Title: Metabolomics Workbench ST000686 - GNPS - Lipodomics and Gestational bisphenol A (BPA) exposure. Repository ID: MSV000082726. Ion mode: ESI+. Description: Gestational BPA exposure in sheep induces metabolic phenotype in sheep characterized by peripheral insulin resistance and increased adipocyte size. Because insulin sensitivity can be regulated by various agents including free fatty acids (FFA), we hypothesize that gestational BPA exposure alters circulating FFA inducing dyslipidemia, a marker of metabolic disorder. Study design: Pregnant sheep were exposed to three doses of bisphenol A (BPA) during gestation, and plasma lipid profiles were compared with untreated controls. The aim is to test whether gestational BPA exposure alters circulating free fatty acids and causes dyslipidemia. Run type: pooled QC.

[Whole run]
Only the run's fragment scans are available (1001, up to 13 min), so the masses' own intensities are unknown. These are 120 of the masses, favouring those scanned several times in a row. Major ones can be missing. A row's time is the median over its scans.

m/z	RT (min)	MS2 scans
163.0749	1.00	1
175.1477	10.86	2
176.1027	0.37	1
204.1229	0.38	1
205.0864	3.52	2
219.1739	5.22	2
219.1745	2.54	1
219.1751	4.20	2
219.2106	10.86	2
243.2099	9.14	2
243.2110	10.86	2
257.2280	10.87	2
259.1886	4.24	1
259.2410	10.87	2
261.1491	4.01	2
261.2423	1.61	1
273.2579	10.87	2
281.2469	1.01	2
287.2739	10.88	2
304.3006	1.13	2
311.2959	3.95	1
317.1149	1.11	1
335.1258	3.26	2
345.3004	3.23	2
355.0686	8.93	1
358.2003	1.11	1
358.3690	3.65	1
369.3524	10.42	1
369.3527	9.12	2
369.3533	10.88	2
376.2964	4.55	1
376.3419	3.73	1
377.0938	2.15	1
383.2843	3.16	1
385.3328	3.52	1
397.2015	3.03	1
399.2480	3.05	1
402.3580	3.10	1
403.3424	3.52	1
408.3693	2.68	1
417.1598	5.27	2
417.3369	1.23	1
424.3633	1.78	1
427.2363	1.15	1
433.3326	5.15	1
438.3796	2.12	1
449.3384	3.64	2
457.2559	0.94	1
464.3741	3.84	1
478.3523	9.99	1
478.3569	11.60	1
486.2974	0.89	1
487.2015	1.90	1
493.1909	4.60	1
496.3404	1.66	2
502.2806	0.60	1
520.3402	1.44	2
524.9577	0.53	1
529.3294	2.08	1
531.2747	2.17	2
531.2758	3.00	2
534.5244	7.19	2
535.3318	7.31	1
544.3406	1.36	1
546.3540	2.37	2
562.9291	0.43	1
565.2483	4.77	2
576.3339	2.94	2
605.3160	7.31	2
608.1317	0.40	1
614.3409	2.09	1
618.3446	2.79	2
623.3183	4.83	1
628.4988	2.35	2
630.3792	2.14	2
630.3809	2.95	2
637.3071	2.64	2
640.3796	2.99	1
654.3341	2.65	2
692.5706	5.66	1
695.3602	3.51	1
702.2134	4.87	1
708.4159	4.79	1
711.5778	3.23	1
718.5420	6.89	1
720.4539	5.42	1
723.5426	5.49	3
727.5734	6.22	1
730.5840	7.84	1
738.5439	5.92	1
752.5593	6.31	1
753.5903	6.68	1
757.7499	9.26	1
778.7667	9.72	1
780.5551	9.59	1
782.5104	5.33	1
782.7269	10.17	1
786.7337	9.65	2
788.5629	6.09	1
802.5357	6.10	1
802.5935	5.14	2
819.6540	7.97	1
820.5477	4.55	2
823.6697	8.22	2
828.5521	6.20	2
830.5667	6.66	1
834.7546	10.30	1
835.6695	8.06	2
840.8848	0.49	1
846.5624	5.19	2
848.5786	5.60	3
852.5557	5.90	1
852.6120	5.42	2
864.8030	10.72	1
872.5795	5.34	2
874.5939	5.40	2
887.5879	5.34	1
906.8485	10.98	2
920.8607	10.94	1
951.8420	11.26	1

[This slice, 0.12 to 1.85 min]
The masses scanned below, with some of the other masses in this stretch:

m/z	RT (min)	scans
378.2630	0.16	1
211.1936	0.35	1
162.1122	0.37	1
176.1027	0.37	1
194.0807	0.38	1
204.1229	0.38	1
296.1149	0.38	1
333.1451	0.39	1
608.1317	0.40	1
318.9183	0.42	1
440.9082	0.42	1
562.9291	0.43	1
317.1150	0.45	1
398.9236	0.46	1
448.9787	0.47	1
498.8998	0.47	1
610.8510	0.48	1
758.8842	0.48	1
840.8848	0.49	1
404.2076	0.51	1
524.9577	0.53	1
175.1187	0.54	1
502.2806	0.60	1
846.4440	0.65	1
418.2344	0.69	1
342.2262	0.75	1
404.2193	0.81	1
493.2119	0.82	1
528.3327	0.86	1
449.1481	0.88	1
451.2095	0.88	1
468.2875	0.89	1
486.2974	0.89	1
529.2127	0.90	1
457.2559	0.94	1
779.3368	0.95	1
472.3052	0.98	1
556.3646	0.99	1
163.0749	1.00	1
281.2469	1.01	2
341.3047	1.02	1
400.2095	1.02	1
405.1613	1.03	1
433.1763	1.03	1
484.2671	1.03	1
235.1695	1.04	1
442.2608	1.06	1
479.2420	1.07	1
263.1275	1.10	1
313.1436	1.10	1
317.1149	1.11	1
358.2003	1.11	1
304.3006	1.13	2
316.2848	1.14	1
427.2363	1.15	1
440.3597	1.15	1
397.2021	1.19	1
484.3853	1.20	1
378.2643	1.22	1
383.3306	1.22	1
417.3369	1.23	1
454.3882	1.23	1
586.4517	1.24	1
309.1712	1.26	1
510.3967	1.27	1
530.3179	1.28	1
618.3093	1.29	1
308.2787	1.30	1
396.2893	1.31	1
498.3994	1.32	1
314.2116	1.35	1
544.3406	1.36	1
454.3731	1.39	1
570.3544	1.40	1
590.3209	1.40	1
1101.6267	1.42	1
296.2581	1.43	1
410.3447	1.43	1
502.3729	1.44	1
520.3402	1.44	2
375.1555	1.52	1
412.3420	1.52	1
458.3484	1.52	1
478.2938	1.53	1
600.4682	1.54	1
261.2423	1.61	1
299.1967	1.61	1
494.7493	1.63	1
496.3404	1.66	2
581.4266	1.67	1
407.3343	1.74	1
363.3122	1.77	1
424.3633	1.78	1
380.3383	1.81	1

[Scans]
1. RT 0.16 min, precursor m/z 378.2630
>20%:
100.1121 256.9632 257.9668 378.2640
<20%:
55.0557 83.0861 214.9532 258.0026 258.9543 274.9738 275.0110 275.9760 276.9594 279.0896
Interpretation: Ion C22H36NO4+, likely [M+H]+ of C22H35NO4; structure open. Estimated probability 0.84. Class: Benzene and substituted derivatives.
Ranked candidates for C22H35NO4 [M+H]+: CCCCCCCCOC(=O)c1ccccc1C(=O)OCCN(CC)CC: 17%; something else: 83%
Assigned peaks: 83.0861 = C6H11+; 100.1121 = C6H14N+; 378.2640 = precursor

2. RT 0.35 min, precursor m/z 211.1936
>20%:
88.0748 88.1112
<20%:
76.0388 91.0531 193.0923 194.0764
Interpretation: Ranked ion formulas (unconfirmed): C11H23N4+ 0.27. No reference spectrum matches.

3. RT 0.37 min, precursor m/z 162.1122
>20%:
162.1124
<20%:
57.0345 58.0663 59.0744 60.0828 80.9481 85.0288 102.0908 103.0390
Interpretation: Composition C7H16NO3+; not identified further. Estimated probability 1.00. Class: Organonitrogen compounds.
Assigned peaks: 57.0345 = C3H5O+; 58.0663 = C3H8N+; 85.0288 = C4H5O2+; 102.0908 = C5H12NO+ loss of C2H4O2; 103.0390 = C4H7O3+ loss of C3H9N; 162.1124 = precursor

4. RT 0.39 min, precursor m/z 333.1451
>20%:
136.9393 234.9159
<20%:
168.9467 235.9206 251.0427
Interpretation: Composition C17H21N2O5+; not identified further. A better scan would help confirm this. Much of the strong signal is not assigned to this ion.

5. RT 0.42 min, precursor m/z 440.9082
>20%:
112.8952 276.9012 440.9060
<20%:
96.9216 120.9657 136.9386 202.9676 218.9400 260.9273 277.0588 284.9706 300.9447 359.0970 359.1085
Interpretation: Likely inorganic or metal-containing ion. Estimated probability 0.80.

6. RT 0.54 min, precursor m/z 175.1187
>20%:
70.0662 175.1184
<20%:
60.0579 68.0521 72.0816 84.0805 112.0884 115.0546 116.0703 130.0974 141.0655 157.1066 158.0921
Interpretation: [M+H]+ of Arginine (C6H14N4O2); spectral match. N=C(N)NCCCC(N)C(=O)O. Compound class: Organic acids and derivatives / Carboxylic acids and derivatives.
Assigned peaks: 70.0662 = C4H8N+; 72.0816 = C4H10N+; 116.0703 = C5H10NO2+ (piece *CCCC(N)C(=O)O); 130.0974 = C5H12N3O+ loss of CH3NO; 158.0921 = C6H12N3O2+ loss of NH3; 175.1184 = precursor

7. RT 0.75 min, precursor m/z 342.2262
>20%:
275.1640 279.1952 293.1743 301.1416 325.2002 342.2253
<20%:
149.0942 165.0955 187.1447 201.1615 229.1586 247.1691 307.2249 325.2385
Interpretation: Mass differences fit NH3 to 325.2002. Ranked ion formulas (unconfirmed): C18H32NO5+ 0.48. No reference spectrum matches.

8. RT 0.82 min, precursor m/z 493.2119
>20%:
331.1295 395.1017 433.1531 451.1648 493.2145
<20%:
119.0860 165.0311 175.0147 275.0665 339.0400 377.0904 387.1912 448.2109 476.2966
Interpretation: Mass differences fit C3H6 to 451.1648. Fragments with one fitting formula: 119.0860 C9H11+. Formula: undetermined. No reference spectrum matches.

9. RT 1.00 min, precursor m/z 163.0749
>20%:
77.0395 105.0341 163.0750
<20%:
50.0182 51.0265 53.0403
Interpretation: Composition C10H11O2+; not identified further. Estimated probability 1.00.
Ranked candidates: Allyl benzoate, C=CCOC(=O)c1ccccc1 as [M+H]+: 32%; Benzoylacetone, CC(=O)CC(=O)c1ccccc1 as [M+H]+: 7%; cyclopropyl benzoate, O=C(OC1CC1)c1ccccc1 as [M+H]+: 4%; 3-hydroxypropyl benzoate, O=C(OCCCO)c1ccccc1 as [M+H-H2O]+: 3%; 2-hydroxypropyl benzoate, CC(O)COC(=O)c1ccccc1 as [M+H-H2O]+: 3%; something else: 51%
Assigned peaks: 77.0395 = C6H5+ loss of C4H6O2; 105.0341 = C7H5O+ loss of C3H6O; 163.0750 = precursor

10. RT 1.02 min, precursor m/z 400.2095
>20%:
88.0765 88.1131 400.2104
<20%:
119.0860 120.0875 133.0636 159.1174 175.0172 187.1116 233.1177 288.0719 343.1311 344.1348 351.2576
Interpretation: Best ion formula, uncertain: C23H30NO5+. A better scan would help confirm this. Estimated probability 0.58.
Assigned peaks: 119.0860 = C9H11+; 133.0636 = C9H9O+; 159.1174 = C12H15+; 187.1116 = C13H15O+; 233.1177 = C14H17O3+; 400.2104 = precursor

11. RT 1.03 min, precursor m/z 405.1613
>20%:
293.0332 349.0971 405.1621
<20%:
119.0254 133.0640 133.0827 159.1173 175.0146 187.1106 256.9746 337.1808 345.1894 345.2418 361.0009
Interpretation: Mass differences fit C4H8 to 349.0971. Fragments with one fitting formula: 159.1173 C12H15+. Formula: undetermined. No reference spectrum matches.

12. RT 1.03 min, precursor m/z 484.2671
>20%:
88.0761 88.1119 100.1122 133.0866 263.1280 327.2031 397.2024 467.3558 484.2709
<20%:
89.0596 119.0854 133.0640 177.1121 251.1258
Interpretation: Fragments with one fitting formula: 119.0854 C9H11+, 100.1122 C6H14N+, 89.0596 C4H9O2+, 88.1119 C5H14N+, 88.0761 C4H10NO+. Formula: undetermined. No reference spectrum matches.

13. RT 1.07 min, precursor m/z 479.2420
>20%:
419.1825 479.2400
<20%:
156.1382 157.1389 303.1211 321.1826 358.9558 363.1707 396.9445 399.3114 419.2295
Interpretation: Composition C27H36NaO6+; not identified further. Estimated probability 0.96. Class: Steroids and steroid derivatives.
Assigned peaks: 419.1825 = C24H28NaO5+ loss of C3H8O; 479.2400 = precursor

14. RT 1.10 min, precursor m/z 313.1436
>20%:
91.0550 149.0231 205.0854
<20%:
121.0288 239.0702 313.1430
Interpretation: Composition C19H21O4+; not identified further. Estimated probability 1.00. Class: Benzene and substituted derivatives.
Assigned peaks: 91.0550 = C7H7+; 149.0231 = C8H5O3+; 205.0854 = C12H13O3+; 313.1430 = precursor

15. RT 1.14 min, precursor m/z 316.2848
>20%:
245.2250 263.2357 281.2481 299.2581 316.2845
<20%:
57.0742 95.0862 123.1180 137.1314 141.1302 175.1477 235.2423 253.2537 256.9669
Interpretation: Composition C18H38NO3+; not identified further. Estimated probability 1.00. Class: Fatty Acyls.
Assigned peaks: 95.0862 = C7H11+; 137.1314 = C10H17+; 235.2423 = C17H31+; 245.2250 = C18H29+; 253.2537 = C17H33O+ loss of CH5NO2; 263.2357 = C18H31O+ loss of 2 H2O + NH3; 281.2481 = C18H33O2+ loss of H2O + NH3; 299.2581 = C18H35O3+ loss of NH3; 316.2845 = precursor

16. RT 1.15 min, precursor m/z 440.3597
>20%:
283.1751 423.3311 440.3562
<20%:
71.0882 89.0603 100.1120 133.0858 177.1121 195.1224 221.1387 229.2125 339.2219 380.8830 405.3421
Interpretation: [M+NH4]+ of C22H46O7; a weak lead is CCCCCCCCCCOCCOCCOCCOCCOCCOCCO or something close to it. Estimated probability 0.59. Class: Organooxygen compounds.
Assigned peaks: 89.0603 = C4H9O2+; 133.0858 = C6H13O3+; 177.1121 = C8H17O4+; 283.1751 = C12H27O7+; 423.3311 = C22H47O7+ loss of NH3; 440.3562 = precursor

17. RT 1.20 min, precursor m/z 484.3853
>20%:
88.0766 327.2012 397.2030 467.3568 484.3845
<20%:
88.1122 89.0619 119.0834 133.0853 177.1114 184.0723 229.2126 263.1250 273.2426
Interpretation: Composition C24H54NO8+; not identified further. Estimated probability 0.97.
Assigned peaks: 133.0853 = C6H13O3+; 177.1114 = C8H17O4+; 327.2012 = C14H31O8+; 467.3568 = C24H51O8+ loss of NH3; 484.3845 = precursor

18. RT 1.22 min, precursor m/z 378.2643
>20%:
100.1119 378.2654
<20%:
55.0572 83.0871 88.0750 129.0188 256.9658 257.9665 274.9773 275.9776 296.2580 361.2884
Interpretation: Ion C22H36NO4+, likely [M+H]+ of C22H35NO4; structure open. Estimated probability 0.91. Class: Benzene and substituted derivatives.
Assigned peaks: 100.1119 = C6H14N+; 129.0188 = C5H5O4+; 378.2654 = precursor

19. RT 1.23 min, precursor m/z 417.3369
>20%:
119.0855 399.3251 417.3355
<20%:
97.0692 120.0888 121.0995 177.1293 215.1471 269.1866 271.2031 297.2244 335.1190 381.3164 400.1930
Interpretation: Composition C27H45O3+; not identified further. Estimated probability 0.98.
Ranked candidates for C27H44O3 [M+H]+: 20S,23-dihydroxycholecalciferol, C=C1CCC(O)CC1=CC=C1CCCC2(C)C1CCC2C(C)(O)CC(O)CC(C)C: 16%; Calcitriol, C=C1C(=CC=C2CCCC3(C)C2CCC3C(C)CCCC(C)(C)O)CC(O)CC1O: 13%; Secalciferol, C=C1CCC(O)CC1=CC=C1CCCC2(C)C1CCC2C(C)CCC(O)C(C)(C)O: 13%; Tacalcitol, C=C1C(=CC=C2CCCC3(C)C2CCC3C(C)CCC(O)C(C)C)CC(O)CC1O: 7%; something else: 51%
Assigned peaks: 119.0855 = C9H11+; 381.3164 = C27H41O+ loss of 2 H2O; 399.3251 = C27H43O2+ loss of H2O; 417.3355 = precursor

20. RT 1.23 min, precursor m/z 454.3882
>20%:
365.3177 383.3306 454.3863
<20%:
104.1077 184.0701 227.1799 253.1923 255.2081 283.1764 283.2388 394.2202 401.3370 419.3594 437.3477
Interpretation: Ion C27H52NO4+, likely [M+NH4]+ of C27H48O4; structure open. Estimated probability 0.84. Class: Steroids and steroid derivatives. A better scan would help confirm this.
Ranked candidates for C27H48O4 [M+NH4]+: 5beta-cholestane-3alpha,7alpha,12alpha,26-tetrol, CC(CO)CCCC(C)C1CCC2C3C(O)CC4CC(O)CCC4(C)C3CC(O)C12C: 9%; Cholestane-3,7,12,25-tetrol, CC(CCCC(C)(C)O)C1CCC2C3C(O)CC4CC(O)CCC4(C)C3CC(O)C12C: 7%; 5beta-Cholestane-3alpha,7alpha,12alpha,23-tetrol, CC(C)CC(O)CC(C)C1CCC2C3C(O)CC4CC(O)CCC4(C)C3CC(O)C12C: 5%; 5beta-cholestane-3alpha,7alpha,12alpha,24-tetrol, CC(C)C(O)CCC(C)C1CCC2C3C(O)CC4CC(O)CCC4(C)C3CC(O)C12C: 3%; something else: 76%
Assigned peaks: 227.1799 = C17H23+; 365.3177 = C27H41+; 383.3306 = C27H43O+; 454.3863 = precursor

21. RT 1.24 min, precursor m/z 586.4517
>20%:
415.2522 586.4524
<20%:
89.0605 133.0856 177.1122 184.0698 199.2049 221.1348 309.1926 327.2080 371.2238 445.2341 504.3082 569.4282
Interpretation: Ion C29H64NO10+, likely [M+NH4]+ of C29H60O10; structure open. Estimated probability 0.94. Class: Organooxygen compounds.
Ranked candidates for C29H60O10 [M+NH4]+: CCCCCCCCCCCOCCOCCOCCOCCOCCOCCOCCOCCOCCO: 24%; CCCCCCCCCC(C)OCCOCCOCCOCCOCCOCCOCCOCCOCCO (in silico): 5%; something else: 71%
Assigned peaks: 89.0605 = C4H9O2+; 133.0856 = C6H13O3+; 177.1122 = C8H17O4+; 199.2049 = C13H27O+; 415.2522 = C18H39O10+; 569.4282 = C29H61O10+ loss of NH3; 586.4524 = precursor

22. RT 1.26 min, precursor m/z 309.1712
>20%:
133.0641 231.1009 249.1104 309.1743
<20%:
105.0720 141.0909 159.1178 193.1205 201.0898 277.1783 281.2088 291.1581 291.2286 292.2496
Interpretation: Ion C17H25O5+, likely [M+H]+ of C17H24O5; structure open. Estimated probability 0.81.
Assigned peaks: 133.0641 = C9H9O+; 141.0909 = C8H13O2+; 159.1178 = C12H15+; 231.1009 = C14H15O3+; 249.1104 = C14H17O4+ loss of C3H8O; 291.1581 = C17H23O4+ loss of H2O

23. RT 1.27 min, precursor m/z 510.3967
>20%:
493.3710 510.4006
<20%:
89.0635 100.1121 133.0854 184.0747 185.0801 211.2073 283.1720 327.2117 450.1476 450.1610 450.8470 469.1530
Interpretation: Mass differences fit NH3 to 493.3710. Fragments with one fitting formula: 100.1121 C6H14N+. Formula: undetermined. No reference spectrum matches.

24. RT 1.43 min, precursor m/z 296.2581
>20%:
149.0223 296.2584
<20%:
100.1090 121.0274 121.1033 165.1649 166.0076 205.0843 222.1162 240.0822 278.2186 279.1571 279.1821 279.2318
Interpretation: Best ion formula, uncertain: C18H34NO2+. The call may need more than this one scan.

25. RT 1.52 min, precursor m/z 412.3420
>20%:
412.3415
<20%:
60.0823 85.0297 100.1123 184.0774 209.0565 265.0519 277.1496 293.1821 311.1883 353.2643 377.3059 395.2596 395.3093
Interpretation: Mass differences fit H2O + NH3 to 377.3059. Fragments with one fitting formula: 100.1123 C6H14N+. Formula: undetermined. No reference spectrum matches.

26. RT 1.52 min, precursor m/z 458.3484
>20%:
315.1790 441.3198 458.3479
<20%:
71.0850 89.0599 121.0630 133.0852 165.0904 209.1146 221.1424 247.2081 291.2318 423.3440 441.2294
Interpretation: Ion C25H48NO6+, likely [M+NH4]+ of C25H44O6; structure open. Estimated probability 0.99. Class: Benzene and substituted derivatives.
Ranked candidates for C25H44O6 [M+NH4]+: CCCCCCC(C)(C)c1ccc(OCCOCCOCCOCCOCCO)cc1: 50%; CCCCCCCCCc1ccc(OCCOCCOCCOCCOCCO)cc1: 6%; CCC(C)CCC(CC)c1ccc(OCCOCCOCCOCCOCCO)cc1: 4%; CCCCCC(C)(CC)c1ccc(OCCOCCOCCOCCOCCO)cc1: 4%; something else: 36%
Assigned peaks: 71.0850 = C5H11+; 165.0904 = C10H13O2+; 315.1790 = C16H27O6+; 441.3198 = C25H45O6+ loss of NH3; 458.3479 = precursor

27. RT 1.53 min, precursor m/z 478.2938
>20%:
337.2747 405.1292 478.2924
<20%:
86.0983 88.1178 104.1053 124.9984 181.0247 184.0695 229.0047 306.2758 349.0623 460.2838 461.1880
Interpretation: Composition C23H45NO7P+; not identified further. Estimated probability 0.99.
Assigned peaks: 181.0247 = C5H10O5P+; 337.2747 = C21H37O3+; 460.2838 = C23H43NO6P+ loss of H2O; 478.2924 = precursor

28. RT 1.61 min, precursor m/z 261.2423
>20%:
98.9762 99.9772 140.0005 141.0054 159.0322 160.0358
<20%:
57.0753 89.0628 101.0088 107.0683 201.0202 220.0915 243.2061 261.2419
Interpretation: Best ion formula, uncertain: C15H33O3+. The call may need more than this one scan.

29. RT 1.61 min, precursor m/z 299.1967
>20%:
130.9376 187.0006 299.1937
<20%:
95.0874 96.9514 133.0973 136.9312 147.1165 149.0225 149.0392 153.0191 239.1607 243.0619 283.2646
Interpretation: Fragments with one fitting formula: 147.1165 C11H15+. Formula: undetermined. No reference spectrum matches.

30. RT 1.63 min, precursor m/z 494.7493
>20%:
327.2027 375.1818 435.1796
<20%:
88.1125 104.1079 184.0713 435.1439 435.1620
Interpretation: Fragments with one fitting formula: 104.1079 C5H14NO+, 88.1125 C5H14N+. Formula: undetermined. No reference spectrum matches.

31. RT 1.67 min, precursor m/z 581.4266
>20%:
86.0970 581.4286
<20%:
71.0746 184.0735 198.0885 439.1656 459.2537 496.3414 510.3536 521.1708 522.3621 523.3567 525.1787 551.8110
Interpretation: Best ion formula, uncertain: C29H62N2O7P+. A better scan would help confirm this. Estimated probability 0.73.
Assigned peaks: 86.0970 = C5H12N+; 184.0735 = C5H15NO4P+; 198.0885 = C6H17NO4P+; 496.3414 = C24H51NO7P+ loss of C5H11N; 510.3536 = C25H53NO7P+ loss of C4H9N; 581.4286 = precursor

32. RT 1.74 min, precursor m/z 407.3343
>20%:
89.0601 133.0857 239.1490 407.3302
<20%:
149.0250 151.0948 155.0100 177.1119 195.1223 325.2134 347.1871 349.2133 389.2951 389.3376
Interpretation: Fragments with one fitting formula: 89.0601 C4H9O2+. Often a marker: 89.0601 (polyethylene glycol unit); isomers are possible. Ranked ion formulas (unconfirmed): C22H47O6+ 0.13. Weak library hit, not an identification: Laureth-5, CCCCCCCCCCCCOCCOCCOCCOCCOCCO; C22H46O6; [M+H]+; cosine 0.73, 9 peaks.

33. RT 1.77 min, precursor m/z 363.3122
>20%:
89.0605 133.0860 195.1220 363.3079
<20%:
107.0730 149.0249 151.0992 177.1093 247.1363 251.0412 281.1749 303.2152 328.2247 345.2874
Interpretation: Ion C20H43O5+, likely [M+H]+ of C20H42O5; structure open. Estimated probability 0.84. Class: Organooxygen compounds. A better scan would help confirm this.
Ranked candidates for C20H42O5 [M+H]+: 3,6,9,12-Tetraoxatetracosan-1-ol, CCCCCCCCCCCCOCCOCCOCCOCCO: 41%; something else: 59%
Assigned peaks: 195.1220 = C8H19O5+; 363.3079 = precursor

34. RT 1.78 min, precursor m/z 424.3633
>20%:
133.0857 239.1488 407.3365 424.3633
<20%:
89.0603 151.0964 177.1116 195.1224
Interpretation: Likely Laureth-5, CCCCCCCCCCCCOCCOCCOCCOCCOCCO or a close isomer (C22H46O6, [M+NH4]+). Estimated probability 0.78. Class: Organooxygen compounds.
Assigned peaks: 239.1488 = C10H23O6+; 407.3365 = C22H47O6+ loss of NH3; 424.3633 = precursor

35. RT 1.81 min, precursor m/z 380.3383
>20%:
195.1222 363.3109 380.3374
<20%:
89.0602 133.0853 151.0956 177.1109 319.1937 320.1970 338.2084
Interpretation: Elutes with scan 33, and together they fit one molecule, C20H42O5, as [M+H]+ there and [M+NH4]+ here. Likely 3,6,9,12-Tetraoxatetracosan-1-ol, CCCCCCCCCCCCOCCOCCOCCOCCO or a close isomer (C20H42O5, [M+NH4]+). Estimated probability 0.79. Class: Organooxygen compounds.
Assigned peaks: 195.1222 = C8H19O5+; 363.3109 = C20H43O5+ loss of NH3; 380.3374 = precursor

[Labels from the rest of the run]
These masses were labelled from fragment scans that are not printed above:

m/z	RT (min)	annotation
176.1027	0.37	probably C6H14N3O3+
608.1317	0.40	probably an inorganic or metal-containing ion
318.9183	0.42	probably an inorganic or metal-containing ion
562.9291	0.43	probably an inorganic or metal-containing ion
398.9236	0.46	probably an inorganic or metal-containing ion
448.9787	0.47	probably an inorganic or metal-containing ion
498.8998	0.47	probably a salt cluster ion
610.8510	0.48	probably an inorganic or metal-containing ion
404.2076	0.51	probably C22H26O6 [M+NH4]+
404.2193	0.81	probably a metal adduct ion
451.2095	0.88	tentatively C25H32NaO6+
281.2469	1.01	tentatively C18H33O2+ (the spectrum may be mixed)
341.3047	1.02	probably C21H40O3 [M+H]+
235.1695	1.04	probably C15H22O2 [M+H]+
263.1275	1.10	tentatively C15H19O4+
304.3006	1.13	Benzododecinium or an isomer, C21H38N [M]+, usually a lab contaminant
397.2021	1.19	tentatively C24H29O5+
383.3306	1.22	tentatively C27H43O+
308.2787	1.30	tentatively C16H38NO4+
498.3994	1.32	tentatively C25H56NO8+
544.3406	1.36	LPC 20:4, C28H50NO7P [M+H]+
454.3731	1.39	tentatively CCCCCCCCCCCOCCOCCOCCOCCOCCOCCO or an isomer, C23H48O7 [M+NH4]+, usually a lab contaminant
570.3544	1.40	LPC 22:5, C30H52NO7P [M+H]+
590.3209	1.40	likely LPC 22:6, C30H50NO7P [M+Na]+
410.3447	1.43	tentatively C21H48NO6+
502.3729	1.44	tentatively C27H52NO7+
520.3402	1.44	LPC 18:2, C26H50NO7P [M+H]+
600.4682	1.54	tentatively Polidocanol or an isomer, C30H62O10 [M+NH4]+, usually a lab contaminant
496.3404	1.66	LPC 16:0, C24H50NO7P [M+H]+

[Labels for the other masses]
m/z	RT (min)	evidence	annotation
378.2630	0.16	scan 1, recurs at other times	probably C22H35NO4 [M+H]+ (perhaps background, or a peak's tail)
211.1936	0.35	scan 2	unlabelled
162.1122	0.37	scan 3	C7H16NO3+
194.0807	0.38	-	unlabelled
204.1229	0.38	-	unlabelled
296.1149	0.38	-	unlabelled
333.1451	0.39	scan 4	probably C17H21N2O5+ (the spectrum may be mixed)
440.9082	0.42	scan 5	probably an inorganic or metal-containing ion
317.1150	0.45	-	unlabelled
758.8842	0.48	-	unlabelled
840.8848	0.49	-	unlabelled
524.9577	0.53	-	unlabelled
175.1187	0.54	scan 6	putatively Arginine, C6H14N4O2 [M+H]+
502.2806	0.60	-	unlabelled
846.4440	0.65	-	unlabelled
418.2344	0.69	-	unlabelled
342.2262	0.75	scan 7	unlabelled
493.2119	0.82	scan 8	unlabelled
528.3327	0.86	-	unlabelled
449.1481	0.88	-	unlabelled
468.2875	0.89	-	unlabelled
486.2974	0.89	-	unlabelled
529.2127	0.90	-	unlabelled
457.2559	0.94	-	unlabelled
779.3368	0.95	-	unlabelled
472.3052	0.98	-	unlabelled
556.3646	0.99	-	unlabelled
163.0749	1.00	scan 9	C10H11O2+
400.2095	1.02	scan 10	tentatively C23H30NO5+
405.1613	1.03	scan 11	unlabelled
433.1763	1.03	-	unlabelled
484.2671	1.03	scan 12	unlabelled
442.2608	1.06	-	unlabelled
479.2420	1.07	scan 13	C27H36NaO6+
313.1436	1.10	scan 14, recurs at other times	C19H21O4+ (perhaps background, or a peak's tail)
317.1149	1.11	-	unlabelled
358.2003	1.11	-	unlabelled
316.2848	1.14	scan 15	C18H38NO3+
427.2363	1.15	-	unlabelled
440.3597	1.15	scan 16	tentatively CCCCCCCCCCOCCOCCOCCOCCOCCOCCO or an isomer, C22H46O7 [M+NH4]+, usually a lab contaminant
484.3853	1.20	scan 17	C24H54NO8+
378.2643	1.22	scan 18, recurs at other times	probably C22H35NO4 [M+H]+ (perhaps background, or a peak's tail)
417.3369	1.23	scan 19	C27H45O3+
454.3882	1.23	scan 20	probably C27H48O4 [M+NH4]+
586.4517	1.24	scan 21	probably C29H60O10 [M+NH4]+
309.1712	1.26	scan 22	probably C17H24O5 [M+H]+
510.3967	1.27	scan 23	unlabelled
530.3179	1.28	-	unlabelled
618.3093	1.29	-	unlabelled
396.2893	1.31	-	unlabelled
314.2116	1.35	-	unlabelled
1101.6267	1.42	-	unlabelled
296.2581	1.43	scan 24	tentatively C18H34NO2+
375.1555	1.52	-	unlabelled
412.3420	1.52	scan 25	unlabelled
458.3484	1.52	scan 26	probably C25H44O6 [M+NH4]+
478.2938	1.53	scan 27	C23H45NO7P+
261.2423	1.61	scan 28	tentatively C15H33O3+
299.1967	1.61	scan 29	unlabelled
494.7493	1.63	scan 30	unlabelled
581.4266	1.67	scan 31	tentatively C29H62N2O7P+
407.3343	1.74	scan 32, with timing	probably [M+H]+ of the molecule that gives 424.3633 (likely Laureth-5 or an isomer), usually a lab contaminant
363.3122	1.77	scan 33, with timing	probably [M+H]+ of the molecule that gives 380.3383 (likely 3,6,9,12-Tetraoxatetracosan-1-ol or an isomer), usually a lab contaminant
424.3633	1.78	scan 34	likely Laureth-5 or an isomer, C22H46O6 [M+NH4]+, usually a lab contaminant
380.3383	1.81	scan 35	likely 3,6,9,12-Tetraoxatetracosan-1-ol or an isomer, C20H42O5 [M+NH4]+, usually a lab contaminant

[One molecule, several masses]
- At 1.78 min, 2 masses probably come from one molecule, likely Laureth-5 or an isomer (C22H46O6), usually a lab contaminant: 424.3633 [M+NH4]+ and 407.3343 [M+H]+.
- At 1.81 min, 2 masses probably come from one molecule, likely 3,6,9,12-Tetraoxatetracosan-1-ol or an isomer (C20H42O5), usually a lab contaminant: 380.3383 [M+NH4]+ and 363.3122 [M+H]+.